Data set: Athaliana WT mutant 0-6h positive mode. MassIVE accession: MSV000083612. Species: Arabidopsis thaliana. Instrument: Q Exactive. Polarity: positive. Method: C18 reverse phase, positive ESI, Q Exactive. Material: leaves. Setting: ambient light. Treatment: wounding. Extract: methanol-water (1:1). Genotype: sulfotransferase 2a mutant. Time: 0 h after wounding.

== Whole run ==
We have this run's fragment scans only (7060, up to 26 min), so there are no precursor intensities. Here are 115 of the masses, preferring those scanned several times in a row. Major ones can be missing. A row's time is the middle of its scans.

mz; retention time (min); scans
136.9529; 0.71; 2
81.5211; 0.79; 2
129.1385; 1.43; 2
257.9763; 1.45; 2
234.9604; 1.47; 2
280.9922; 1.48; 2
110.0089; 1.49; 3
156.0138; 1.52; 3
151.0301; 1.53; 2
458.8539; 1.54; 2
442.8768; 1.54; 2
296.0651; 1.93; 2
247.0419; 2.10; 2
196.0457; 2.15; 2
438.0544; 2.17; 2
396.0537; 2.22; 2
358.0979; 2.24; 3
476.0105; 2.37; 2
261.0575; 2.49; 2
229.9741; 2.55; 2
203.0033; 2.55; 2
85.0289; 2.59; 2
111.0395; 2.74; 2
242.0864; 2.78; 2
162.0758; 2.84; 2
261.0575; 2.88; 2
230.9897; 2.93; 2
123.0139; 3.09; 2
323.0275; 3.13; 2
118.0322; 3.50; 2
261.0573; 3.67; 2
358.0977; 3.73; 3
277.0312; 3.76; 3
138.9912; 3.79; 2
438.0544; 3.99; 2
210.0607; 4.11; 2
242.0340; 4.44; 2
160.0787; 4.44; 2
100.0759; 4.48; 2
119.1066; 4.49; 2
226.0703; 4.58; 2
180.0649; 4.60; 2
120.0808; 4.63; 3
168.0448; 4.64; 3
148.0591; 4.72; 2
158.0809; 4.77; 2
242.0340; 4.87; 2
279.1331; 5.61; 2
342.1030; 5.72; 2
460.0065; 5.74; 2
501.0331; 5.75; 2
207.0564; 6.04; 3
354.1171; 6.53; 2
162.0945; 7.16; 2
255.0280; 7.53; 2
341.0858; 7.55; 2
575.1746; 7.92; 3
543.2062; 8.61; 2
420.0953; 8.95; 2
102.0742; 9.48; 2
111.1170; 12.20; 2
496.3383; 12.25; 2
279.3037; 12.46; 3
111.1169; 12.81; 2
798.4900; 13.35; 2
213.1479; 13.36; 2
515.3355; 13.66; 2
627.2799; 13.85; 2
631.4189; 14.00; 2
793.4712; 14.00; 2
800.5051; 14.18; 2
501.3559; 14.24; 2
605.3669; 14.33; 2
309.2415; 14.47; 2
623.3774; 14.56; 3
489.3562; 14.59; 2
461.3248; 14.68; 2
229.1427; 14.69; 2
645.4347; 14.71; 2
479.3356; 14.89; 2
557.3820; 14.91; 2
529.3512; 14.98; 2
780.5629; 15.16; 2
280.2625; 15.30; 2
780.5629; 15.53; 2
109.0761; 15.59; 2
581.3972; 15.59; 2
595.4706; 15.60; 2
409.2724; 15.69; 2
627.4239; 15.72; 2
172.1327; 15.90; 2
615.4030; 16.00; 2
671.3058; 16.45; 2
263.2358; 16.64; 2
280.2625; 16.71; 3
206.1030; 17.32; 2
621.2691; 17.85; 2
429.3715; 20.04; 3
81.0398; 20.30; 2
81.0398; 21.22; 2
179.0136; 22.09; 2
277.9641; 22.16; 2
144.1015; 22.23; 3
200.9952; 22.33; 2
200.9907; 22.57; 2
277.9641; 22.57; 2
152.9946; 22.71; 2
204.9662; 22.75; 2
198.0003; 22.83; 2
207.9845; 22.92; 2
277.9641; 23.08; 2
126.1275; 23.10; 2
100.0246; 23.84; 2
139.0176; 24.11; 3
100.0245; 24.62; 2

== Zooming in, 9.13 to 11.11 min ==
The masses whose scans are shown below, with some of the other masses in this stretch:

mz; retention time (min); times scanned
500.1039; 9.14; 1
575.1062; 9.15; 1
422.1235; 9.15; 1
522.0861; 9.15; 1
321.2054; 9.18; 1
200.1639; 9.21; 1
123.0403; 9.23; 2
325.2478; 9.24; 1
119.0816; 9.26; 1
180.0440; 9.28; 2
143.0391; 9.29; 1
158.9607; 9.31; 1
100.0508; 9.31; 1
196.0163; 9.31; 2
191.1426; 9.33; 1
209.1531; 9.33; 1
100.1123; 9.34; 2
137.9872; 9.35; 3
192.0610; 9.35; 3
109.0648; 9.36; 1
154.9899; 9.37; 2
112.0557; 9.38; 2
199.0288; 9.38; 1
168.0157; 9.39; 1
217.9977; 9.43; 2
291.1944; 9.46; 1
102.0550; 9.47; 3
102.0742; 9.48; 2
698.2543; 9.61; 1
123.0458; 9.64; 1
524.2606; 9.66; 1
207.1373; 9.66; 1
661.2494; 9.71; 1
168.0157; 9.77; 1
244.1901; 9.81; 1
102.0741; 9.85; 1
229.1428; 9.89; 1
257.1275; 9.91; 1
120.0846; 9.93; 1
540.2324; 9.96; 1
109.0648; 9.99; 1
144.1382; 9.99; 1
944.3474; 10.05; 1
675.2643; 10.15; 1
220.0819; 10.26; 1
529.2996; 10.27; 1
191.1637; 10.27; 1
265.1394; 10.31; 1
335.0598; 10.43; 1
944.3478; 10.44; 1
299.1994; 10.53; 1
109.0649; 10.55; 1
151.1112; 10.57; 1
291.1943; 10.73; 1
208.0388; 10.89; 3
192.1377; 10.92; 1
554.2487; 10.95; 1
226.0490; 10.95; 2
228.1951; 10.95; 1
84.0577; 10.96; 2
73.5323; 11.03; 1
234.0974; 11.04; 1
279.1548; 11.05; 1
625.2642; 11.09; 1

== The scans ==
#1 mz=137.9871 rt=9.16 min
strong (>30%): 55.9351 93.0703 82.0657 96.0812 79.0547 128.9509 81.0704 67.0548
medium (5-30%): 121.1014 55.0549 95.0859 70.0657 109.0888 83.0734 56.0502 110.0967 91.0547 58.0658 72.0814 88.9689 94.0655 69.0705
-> Likely iron adduct ion: FeC4H6N2+.

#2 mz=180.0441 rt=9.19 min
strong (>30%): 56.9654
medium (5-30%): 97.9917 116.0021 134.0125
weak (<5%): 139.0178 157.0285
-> Likely calcium adduct ion: CaC6H10N3O+.

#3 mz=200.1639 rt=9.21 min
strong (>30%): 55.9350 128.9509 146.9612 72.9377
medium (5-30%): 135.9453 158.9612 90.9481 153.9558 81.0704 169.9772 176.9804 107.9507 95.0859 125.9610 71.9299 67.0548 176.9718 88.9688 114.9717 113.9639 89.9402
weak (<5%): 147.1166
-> Tentative composition C11H22NO2+. This spectrum alone may not be enough to confirm it. Some main peaks are unassigned, so the spectrum may be mixed.

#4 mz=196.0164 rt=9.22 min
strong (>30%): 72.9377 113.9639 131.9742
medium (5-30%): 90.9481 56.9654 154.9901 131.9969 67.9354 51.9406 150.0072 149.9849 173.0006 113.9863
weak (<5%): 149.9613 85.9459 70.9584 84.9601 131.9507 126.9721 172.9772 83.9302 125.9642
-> Likely inorganic or metal-containing ion.

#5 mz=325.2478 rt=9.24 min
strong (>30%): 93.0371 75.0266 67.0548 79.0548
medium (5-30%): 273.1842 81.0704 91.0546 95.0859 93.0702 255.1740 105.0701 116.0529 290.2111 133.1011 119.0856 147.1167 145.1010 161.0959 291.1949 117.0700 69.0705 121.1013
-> Tentative composition C18H33N2O3+. This spectrum alone may not be enough to confirm it.
Peaks: 290.2111 = C18H28NO2+ (H2O + NH3 lost); 161.0959 = C11H13O+; 147.1167 = C11H15+; 145.1010 = C11H13+; 133.1011 = C10H13+; 121.1013 = C9H13+; 119.0856 = C9H11+; 117.0700 = C9H9+; 105.0701 = C8H9+; 95.0859 = C7H11+; 93.0702 = C7H9+; 91.0546 = C7H7+; 81.0704 = C6H9+; 79.0548 = C6H7+; 69.0705 = C5H9+; 67.0548 = C5H7+

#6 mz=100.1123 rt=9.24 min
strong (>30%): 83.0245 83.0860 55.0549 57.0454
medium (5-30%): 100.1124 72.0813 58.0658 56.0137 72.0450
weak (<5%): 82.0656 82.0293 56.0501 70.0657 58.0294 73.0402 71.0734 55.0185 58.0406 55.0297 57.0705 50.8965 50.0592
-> Tentative composition C6H14N+.

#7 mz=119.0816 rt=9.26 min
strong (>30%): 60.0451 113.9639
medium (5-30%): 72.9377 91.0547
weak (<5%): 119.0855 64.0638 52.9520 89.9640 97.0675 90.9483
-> Tentative composition C4H11N2O2+.
Peaks: 60.0451 = C2H6NO+ (C2H5NO lost)

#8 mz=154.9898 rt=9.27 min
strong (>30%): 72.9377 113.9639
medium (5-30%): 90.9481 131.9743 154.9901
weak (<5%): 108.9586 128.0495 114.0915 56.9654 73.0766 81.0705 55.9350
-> Likely inorganic or metal-containing ion.

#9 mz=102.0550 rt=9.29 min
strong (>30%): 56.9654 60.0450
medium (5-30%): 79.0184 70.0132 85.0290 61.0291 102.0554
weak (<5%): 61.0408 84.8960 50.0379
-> Ion C4H8NO2+, likely [M+H]+ of C4H7NO2; structure open. Some main peaks are unassigned, so the spectrum may be mixed.

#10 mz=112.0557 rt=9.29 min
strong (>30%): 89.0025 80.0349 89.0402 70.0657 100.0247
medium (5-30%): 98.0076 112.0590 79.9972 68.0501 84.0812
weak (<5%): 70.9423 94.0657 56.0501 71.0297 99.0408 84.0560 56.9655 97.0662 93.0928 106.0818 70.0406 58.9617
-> Not annotated.

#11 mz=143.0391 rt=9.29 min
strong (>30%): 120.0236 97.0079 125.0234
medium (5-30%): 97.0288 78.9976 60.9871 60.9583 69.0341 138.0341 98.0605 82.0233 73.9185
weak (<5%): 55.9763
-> Fragments with one fitting formula: 98.0605 C5H8NO+, 69.0341 C4H5O+.

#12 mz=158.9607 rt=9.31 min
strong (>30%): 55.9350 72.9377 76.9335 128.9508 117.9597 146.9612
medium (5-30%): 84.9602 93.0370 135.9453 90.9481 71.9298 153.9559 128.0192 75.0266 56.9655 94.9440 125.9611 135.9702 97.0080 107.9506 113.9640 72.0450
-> Likely inorganic or metal-containing ion.

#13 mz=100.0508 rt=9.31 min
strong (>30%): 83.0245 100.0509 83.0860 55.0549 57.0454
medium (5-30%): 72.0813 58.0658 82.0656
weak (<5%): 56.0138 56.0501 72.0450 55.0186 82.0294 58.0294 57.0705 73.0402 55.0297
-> Tentative composition C3H6N3O+.
Peaks: 100.0509 = precursor; 83.0245 = C3H3N2O+ (NH3 lost); 57.0454 = C2H5N2+ (HNCO lost)

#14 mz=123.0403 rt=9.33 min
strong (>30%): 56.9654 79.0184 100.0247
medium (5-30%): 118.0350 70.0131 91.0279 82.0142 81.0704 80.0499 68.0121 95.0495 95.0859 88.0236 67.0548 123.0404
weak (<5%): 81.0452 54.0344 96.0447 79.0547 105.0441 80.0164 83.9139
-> Fragments with one fitting formula: 67.0548 C5H7+.

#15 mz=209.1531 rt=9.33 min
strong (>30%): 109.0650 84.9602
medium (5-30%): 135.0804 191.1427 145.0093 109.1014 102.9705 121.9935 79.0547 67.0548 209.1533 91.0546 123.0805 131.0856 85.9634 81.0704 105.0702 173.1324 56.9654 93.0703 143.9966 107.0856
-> Ion C13H21O2+, likely [M+H]+ of C13H20O2; structure open.
Peaks: 209.1533 = precursor; 191.1427 = C13H19O+ (H2O lost); 173.1324 = C13H17+ (2 H2O lost); 135.0804 = C9H11O+ (C4H10O lost); 131.0856 = C10H11+; 123.0805 = C8H11O+ (C5H10O lost); 109.1014 = C8H13+; 109.0650 = C7H9O+; 107.0856 = C8H11+; 105.0702 = C8H9+; 93.0703 = C7H9+; 91.0546 = C7H7+; 81.0704 = C6H9+; 79.0547 = C6H7+; 67.0548 = C5H7+

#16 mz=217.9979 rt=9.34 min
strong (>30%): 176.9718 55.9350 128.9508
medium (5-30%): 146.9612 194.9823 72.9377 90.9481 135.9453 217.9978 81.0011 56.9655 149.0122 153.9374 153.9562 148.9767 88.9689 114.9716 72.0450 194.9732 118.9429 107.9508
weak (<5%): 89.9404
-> Likely inorganic or metal-containing ion.

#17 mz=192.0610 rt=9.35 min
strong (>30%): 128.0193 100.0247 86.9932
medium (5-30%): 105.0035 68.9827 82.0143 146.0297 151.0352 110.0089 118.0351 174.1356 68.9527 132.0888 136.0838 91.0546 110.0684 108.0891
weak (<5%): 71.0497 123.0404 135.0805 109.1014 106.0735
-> Fragments with one fitting formula: 91.0546 C7H7+.

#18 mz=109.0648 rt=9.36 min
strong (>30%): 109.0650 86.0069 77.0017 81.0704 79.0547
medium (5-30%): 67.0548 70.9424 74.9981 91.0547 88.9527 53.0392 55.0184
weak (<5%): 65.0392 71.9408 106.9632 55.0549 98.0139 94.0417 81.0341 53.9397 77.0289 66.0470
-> Ion C7H9O+, likely [M+H]+ of C7H8O; structure open.

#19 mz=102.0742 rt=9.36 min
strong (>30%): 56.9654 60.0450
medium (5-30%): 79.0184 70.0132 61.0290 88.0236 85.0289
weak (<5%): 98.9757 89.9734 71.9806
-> No annotation.

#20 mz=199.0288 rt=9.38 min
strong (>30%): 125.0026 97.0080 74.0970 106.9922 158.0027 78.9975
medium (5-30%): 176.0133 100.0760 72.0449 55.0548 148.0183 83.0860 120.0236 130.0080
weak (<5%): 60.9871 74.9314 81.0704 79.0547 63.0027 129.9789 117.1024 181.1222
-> Fragments with one fitting formula: 72.0449 C3H6NO+, 55.0548 C4H7+.

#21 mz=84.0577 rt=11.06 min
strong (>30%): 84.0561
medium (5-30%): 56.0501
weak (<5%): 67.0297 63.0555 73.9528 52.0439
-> Fragments with one fitting formula: 67.0297 C3H3N2+, 56.0501 C3H6N+.

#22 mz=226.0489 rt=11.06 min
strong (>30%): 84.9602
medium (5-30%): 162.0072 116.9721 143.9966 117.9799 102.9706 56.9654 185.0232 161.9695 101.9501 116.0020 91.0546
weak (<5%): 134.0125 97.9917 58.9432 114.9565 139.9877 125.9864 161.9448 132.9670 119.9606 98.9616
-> Likely inorganic or metal-containing ion.

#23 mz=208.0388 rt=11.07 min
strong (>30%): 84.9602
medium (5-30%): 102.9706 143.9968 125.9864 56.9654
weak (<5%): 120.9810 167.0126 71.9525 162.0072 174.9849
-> Likely inorganic or metal-containing ion.

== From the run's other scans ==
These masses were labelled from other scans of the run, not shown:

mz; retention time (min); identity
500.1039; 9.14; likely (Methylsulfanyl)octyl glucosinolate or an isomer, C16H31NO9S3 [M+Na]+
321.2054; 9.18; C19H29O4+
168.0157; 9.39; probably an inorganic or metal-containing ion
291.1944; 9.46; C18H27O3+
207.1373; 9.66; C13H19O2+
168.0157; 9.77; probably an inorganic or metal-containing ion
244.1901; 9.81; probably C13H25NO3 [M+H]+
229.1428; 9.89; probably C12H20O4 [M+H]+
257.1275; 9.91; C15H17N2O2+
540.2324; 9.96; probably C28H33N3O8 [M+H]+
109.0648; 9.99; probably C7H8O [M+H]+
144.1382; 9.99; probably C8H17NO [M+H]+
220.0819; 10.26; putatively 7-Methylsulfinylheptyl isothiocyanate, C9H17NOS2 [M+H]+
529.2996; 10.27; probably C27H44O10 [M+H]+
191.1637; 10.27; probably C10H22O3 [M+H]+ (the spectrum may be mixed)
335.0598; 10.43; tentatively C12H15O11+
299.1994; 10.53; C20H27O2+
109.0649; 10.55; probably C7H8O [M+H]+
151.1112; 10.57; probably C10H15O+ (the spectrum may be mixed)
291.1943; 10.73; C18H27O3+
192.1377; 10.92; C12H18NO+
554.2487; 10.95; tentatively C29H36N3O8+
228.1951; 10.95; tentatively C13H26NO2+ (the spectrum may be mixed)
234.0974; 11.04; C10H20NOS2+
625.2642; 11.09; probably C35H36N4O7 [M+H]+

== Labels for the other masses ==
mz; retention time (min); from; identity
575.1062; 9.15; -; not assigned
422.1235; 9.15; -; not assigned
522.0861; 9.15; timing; probably [M+2Na-H]+ of the molecule that gives 500.1039 (likely (Methylsulfanyl)octyl glucosinolate or an isomer)
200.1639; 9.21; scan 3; tentatively C11H22NO2+ (the spectrum may be mixed)
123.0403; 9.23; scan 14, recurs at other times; not assigned (perhaps background, or a peak's tail)
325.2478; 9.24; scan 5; tentatively C18H33N2O3+
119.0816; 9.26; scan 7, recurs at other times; tentatively C4H11N2O2+ (perhaps background, or a peak's tail)
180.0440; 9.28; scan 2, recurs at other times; probably a calcium adduct ion (perhaps background, or a peak's tail)
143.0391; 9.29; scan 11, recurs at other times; not assigned (perhaps background, or a peak's tail)
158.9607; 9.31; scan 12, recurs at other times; probably an inorganic or metal-containing ion (perhaps background, or a peak's tail)
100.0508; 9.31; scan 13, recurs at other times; tentatively C3H6N3O+ (perhaps background, or a peak's tail)
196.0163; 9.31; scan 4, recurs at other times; probably an inorganic or metal-containing ion (perhaps background, or a peak's tail)
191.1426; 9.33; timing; probably [M+H-H2O]+ of the molecule that gives 209.1531 (C13H20O2)
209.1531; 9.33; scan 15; probably C13H20O2 [M+H]+
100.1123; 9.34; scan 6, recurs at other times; tentatively C6H14N+ (perhaps background, or a peak's tail)
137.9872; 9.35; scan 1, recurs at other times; probably an iron adduct ion (perhaps background, or a peak's tail)
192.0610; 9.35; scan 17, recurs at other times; not assigned (perhaps background, or a peak's tail)
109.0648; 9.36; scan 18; probably C7H8O [M+H]+
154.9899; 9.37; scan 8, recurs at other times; probably an inorganic or metal-containing ion (perhaps background, or a peak's tail)
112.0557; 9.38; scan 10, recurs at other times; not assigned (perhaps background, or a peak's tail)
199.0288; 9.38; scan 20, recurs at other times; not assigned (perhaps background, or a peak's tail)
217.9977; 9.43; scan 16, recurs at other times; probably an inorganic or metal-containing ion (perhaps background, or a peak's tail)
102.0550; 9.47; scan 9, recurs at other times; probably C4H7NO2 [M+H]+ (the spectrum may be mixed) (perhaps background, or a peak's tail)
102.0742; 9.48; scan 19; not assigned
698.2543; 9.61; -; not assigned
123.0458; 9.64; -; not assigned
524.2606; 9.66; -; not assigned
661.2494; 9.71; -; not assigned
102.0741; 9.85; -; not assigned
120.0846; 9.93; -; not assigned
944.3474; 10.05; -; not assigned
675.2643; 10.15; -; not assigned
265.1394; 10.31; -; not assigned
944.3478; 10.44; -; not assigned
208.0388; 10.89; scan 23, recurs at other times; probably an inorganic or metal-containing ion (perhaps background, or a peak's tail)
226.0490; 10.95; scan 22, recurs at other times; probably an inorganic or metal-containing ion (perhaps background, or a peak's tail)
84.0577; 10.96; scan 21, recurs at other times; not assigned (perhaps background, or a peak's tail)
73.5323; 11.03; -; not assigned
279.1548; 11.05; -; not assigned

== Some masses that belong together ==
- At 9.14 min, 2 masses probably come from one molecule, likely (Methylsulfanyl)octyl glucosinolate or an isomer (C16H31NO9S3): 500.1039 [M+Na]+ and 522.0861 [M+2Na-H]+.
- At 9.33 min, 2 masses probably come from one molecule, C13H20O2: 209.1531 [M+H]+ and 191.1426 [M+H-H2O]+.